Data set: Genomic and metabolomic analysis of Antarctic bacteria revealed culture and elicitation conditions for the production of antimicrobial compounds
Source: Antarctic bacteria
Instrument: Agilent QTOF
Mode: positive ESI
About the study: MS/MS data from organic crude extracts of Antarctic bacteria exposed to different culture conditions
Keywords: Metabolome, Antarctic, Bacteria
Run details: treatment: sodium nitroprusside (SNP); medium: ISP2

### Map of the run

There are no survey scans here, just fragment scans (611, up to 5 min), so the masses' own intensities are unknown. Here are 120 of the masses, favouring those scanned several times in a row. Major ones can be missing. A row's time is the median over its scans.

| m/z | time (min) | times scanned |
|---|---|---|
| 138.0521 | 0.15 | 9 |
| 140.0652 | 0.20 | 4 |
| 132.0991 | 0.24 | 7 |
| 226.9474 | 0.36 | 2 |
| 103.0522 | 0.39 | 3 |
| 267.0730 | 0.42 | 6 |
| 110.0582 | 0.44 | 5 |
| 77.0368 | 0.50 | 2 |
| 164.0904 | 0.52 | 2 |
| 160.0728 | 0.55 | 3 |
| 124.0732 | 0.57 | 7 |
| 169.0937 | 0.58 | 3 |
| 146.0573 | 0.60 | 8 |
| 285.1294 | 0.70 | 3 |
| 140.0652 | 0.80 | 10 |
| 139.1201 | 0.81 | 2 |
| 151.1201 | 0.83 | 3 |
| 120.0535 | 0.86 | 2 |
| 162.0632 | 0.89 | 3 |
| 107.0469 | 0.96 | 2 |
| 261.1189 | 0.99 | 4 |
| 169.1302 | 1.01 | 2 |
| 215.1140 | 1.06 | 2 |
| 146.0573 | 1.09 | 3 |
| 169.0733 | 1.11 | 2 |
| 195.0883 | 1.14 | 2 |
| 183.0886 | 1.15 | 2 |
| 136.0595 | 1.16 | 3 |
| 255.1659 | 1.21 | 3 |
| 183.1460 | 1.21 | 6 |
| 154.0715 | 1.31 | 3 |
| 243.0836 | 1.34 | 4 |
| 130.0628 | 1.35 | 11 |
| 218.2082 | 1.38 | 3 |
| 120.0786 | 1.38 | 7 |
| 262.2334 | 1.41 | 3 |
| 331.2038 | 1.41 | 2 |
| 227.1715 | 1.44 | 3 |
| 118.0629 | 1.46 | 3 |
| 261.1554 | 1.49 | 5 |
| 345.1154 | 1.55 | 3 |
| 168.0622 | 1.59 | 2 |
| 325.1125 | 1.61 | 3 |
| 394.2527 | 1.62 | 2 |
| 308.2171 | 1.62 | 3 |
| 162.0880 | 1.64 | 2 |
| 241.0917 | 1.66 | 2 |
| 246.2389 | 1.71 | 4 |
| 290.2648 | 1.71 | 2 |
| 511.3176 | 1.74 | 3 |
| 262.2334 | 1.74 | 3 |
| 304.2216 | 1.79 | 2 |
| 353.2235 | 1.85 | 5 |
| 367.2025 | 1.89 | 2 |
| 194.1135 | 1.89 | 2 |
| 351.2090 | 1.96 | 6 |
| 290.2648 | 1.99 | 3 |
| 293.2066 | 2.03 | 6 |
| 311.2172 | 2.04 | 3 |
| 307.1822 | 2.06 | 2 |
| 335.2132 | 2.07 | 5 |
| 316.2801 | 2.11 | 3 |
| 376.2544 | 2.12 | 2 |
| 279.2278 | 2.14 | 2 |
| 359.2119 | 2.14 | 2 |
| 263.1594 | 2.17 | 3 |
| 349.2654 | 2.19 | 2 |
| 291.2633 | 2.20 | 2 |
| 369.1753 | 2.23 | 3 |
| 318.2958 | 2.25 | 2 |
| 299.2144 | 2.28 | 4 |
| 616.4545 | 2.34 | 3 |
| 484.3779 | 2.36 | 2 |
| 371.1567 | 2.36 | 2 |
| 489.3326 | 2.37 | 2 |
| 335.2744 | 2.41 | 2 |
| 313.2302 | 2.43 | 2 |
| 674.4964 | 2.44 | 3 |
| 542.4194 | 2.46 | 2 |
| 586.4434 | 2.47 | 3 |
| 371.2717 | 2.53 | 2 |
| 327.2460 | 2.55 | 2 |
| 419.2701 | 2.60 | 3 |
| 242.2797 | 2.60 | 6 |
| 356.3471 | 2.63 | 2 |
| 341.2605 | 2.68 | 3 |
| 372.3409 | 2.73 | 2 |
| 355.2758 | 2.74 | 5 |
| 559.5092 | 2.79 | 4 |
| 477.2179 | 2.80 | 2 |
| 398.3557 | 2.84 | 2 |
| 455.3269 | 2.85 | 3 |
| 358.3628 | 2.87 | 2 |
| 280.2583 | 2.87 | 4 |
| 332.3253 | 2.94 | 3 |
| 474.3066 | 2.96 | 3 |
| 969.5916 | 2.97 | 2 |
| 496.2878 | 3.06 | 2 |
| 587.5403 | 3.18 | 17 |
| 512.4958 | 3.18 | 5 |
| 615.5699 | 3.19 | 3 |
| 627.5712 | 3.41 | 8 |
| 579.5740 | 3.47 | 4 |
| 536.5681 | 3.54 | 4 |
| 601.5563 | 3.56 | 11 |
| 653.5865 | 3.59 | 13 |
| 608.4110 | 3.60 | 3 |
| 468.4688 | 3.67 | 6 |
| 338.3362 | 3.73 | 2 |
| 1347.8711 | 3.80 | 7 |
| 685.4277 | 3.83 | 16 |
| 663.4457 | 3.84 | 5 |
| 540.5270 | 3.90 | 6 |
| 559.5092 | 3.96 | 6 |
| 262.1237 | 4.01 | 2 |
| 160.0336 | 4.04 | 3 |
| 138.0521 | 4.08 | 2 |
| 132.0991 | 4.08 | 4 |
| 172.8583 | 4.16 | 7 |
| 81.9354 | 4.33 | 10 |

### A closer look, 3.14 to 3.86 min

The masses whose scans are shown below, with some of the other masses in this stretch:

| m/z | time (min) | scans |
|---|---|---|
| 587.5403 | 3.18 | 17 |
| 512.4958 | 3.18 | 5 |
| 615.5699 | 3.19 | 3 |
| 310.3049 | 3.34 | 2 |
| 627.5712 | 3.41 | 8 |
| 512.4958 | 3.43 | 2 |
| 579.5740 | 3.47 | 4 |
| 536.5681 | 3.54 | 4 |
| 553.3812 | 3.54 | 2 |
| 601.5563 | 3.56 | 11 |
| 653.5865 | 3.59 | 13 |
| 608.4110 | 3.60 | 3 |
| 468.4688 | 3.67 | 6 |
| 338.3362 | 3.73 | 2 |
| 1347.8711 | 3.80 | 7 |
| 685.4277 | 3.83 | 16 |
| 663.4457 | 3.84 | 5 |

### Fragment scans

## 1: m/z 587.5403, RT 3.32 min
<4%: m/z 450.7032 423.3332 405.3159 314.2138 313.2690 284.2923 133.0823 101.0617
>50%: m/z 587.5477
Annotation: Best ion formula, uncertain: C36H72N2NaO2+. Another ion of the same compound would help confirm this.

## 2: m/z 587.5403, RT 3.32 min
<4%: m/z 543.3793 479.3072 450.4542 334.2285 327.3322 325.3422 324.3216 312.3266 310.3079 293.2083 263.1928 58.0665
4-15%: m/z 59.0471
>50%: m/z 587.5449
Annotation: Best ion formula, uncertain: C36H72N2NaO2+. Another ion of the same compound would help confirm this.

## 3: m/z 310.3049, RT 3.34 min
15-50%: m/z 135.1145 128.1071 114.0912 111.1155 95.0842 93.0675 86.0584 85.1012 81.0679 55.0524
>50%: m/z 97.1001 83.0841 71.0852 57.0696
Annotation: Low-mass fragments fit 97.1001 C7H13+, 86.0584 C4H8NO+, 85.1012 C6H13+, 83.0841 C6H11+, 71.0852 C5H11+, 57.0696 C4H9+.

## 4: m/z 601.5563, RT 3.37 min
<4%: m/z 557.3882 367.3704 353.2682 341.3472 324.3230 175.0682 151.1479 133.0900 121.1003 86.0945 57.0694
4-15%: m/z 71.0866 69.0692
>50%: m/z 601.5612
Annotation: Ion C37H74N2NaO2+, likely [M+Na]+ of C37H74N2O2; structure open. Another ion of the same compound would help confirm this.
Peaks:
601.5612 C37H74N2NaO2+ precursor
367.3704 C23H47N2O+
324.3230 C21H42NO+
151.1479 C11H19+
121.1003 C9H13+
71.0866 C5H11+
69.0692 C5H9+
57.0694 C4H9+

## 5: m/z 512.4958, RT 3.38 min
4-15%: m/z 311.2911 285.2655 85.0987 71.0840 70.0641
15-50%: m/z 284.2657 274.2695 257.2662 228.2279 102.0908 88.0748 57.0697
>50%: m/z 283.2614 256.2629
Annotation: Low-mass fragments fit 88.0748 C4H10NO+, 71.0840 C5H11+, 70.0641 C4H8N+, 57.0697 C4H9+.

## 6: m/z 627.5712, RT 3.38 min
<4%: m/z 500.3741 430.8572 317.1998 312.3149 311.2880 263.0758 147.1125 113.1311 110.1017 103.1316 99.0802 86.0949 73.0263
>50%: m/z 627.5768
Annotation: Low-mass fragments fit 113.1311 C8H17+, 86.0949 C5H12N+.

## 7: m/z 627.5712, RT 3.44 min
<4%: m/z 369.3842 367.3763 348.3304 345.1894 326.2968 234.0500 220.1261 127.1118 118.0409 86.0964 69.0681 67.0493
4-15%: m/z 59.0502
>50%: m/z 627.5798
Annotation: Low-mass fragments fit 86.0964 C5H12N+, 69.0681 C5H9+, 59.0502 C3H7O+.

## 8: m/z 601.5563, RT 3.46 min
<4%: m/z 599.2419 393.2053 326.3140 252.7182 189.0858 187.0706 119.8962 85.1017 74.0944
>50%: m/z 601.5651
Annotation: The ion is C37H74N2NaO2+. Another ion of the same compound would help confirm this.

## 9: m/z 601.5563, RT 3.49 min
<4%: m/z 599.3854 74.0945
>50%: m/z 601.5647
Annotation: The ion is C37H74N2NaO2+. Another ion of the same compound would help confirm this.

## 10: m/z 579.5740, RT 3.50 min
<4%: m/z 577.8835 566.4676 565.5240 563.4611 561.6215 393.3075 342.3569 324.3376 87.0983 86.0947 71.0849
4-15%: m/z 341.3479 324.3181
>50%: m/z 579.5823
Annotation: The ion is C37H75N2O2+. This scan alone may not settle the call.

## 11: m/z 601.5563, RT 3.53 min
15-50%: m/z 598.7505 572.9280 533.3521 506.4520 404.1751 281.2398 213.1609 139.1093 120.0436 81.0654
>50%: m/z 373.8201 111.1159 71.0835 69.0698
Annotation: Best ion formula, uncertain: C37H74N2NaO2+. Another ion of the same compound would help confirm this.

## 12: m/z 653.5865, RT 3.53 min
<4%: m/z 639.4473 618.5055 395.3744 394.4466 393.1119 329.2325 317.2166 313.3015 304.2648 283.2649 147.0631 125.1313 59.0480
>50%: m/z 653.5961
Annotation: Low-mass fragments fit 125.1313 C9H17+, 59.0480 C3H7O+.

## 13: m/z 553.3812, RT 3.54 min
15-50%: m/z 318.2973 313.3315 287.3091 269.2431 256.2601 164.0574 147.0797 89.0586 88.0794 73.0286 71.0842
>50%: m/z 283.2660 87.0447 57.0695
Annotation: Likely vitamin e succinate, Cc1c(C)c2c(c(C)c1OC(=O)CCC(=O)O)CCC(C)(CCCC(C)CCCC(C)CCCC(C)C)O2 or a close isomer (C33H54O5, [M+Na]+). Class: Prenol lipids. This scan alone may not settle the call.
Peaks:
147.0797 C10H11O+
87.0447 C4H7O2+
73.0286 C3H5O2+
71.0842 C5H11+
57.0695 C4H9+

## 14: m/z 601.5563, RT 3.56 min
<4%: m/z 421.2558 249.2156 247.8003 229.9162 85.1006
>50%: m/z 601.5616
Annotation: Best ion formula, uncertain: C37H74N2NaO2+. Another ion of the same compound would help confirm this.

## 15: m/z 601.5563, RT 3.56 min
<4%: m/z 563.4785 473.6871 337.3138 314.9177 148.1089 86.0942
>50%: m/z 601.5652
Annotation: Best ion formula, uncertain: C37H74N2NaO2+. Another ion of the same compound would help confirm this.

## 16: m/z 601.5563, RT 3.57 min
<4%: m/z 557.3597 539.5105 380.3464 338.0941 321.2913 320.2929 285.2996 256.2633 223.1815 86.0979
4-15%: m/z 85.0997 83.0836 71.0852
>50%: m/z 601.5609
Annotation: Best ion formula, uncertain: C37H74N2NaO2+. Another ion of the same compound would help confirm this.
Peaks:
601.5609 C37H74N2NaO2+ precursor
539.5105 C36H68NaO+ (loss of CH6N2O)
380.3464 C22H47NNaO2+
321.2913 C20H37N2O+
256.2633 C16H34NO+
223.1815 C13H23N2O+
85.0997 C6H13+
83.0836 C6H11+
71.0852 C5H11+

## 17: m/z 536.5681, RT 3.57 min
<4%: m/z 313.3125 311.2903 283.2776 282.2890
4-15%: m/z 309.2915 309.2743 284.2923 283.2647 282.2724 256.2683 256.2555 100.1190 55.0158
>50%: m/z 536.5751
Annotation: No confident match or formula.

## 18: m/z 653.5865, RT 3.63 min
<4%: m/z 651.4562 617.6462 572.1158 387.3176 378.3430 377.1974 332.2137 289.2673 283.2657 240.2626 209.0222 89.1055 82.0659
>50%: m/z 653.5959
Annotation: Low-mass fragments fit 89.1055 C4H13N2+, 82.0659 C5H8N+.

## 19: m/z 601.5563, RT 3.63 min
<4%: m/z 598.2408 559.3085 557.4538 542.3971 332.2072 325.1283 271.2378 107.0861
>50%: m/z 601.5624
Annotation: Best ion formula, uncertain: C37H74N2NaO2+. Another ion of the same compound would help confirm this.

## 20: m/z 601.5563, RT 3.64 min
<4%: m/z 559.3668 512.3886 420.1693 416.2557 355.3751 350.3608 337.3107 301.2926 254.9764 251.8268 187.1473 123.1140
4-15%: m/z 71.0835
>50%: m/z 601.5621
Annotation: Best ion formula, uncertain: C37H74N2NaO2+. Another ion of the same compound would help confirm this.

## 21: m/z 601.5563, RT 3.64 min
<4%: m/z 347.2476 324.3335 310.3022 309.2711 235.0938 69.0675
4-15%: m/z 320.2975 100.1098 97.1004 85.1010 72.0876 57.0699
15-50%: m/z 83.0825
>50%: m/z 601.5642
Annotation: Best ion formula, uncertain: C37H74N2NaO2+. Another ion of the same compound would help confirm this.

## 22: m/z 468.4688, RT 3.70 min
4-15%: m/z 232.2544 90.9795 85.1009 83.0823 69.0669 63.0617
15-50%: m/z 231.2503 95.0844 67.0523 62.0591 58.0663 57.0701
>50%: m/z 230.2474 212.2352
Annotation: Low-mass fragments fit 85.1009 C6H13+, 62.0591 C2H8NO+, 58.0663 C3H8N+, 57.0701 C4H9+.

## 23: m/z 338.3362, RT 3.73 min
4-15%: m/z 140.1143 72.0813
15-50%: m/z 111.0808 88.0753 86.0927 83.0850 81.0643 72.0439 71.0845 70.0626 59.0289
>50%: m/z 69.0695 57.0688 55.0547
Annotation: Ion C22H44NO+, likely [M+H]+ of C22H43NO; structure open.
Peaks:
111.0808 C7H11O+
88.0753 C4H10NO+
83.0850 C6H11+
72.0813 C4H10N+
72.0439 C3H6NO+
71.0845 C5H11+
69.0695 C5H9+
57.0688 C4H9+
55.0547 C4H7+

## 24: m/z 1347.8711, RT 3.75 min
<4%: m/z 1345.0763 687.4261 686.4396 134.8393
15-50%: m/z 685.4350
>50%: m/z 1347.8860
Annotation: The ion is C84H126NaO8P2+. Another ion of the same compound would help confirm this.

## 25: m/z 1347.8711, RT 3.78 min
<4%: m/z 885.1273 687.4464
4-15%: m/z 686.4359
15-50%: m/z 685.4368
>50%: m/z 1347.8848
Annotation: The ion is C84H126NaO8P2+. Another ion of the same compound would help confirm this.

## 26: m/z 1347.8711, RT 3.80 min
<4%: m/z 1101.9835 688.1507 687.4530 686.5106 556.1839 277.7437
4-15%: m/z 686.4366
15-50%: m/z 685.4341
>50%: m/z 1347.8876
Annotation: The ion is C84H126NaO8P2+. Another ion of the same compound would help confirm this.

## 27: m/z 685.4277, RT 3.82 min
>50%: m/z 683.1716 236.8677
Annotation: The ion is C42H63NaO4P+. Another ion of the same compound would help confirm this.

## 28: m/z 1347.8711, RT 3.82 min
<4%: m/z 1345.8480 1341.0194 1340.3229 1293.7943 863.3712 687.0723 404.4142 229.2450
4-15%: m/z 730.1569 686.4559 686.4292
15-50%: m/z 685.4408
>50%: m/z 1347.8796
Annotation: The ion is C84H126NaO8P2+. Another ion of the same compound would help confirm this.

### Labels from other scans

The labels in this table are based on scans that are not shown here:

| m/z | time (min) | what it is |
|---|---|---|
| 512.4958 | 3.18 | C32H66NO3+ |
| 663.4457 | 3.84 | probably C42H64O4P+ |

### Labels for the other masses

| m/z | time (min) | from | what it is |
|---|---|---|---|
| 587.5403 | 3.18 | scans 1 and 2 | tentatively C36H72N2NaO2+ |
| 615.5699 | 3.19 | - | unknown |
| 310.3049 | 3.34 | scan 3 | unknown |
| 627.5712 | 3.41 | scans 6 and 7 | unknown |
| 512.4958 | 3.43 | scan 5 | unknown |
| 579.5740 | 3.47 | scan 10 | probably C37H75N2O2+ |
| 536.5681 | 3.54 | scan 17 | unknown |
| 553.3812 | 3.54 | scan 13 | likely vitamin e succinate or an isomer, C33H54O5 [M+Na]+ |
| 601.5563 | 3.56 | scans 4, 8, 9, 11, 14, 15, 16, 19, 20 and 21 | probably C37H74N2O2 [M+Na]+ |
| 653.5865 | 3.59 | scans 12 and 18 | unknown |
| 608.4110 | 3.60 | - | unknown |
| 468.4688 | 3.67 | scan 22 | unknown |
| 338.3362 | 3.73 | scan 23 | probably C22H43NO [M+H]+ |
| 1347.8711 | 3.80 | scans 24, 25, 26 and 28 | probably C84H126NaO8P2+ |
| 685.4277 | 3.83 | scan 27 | probably C42H63NaO4P+ |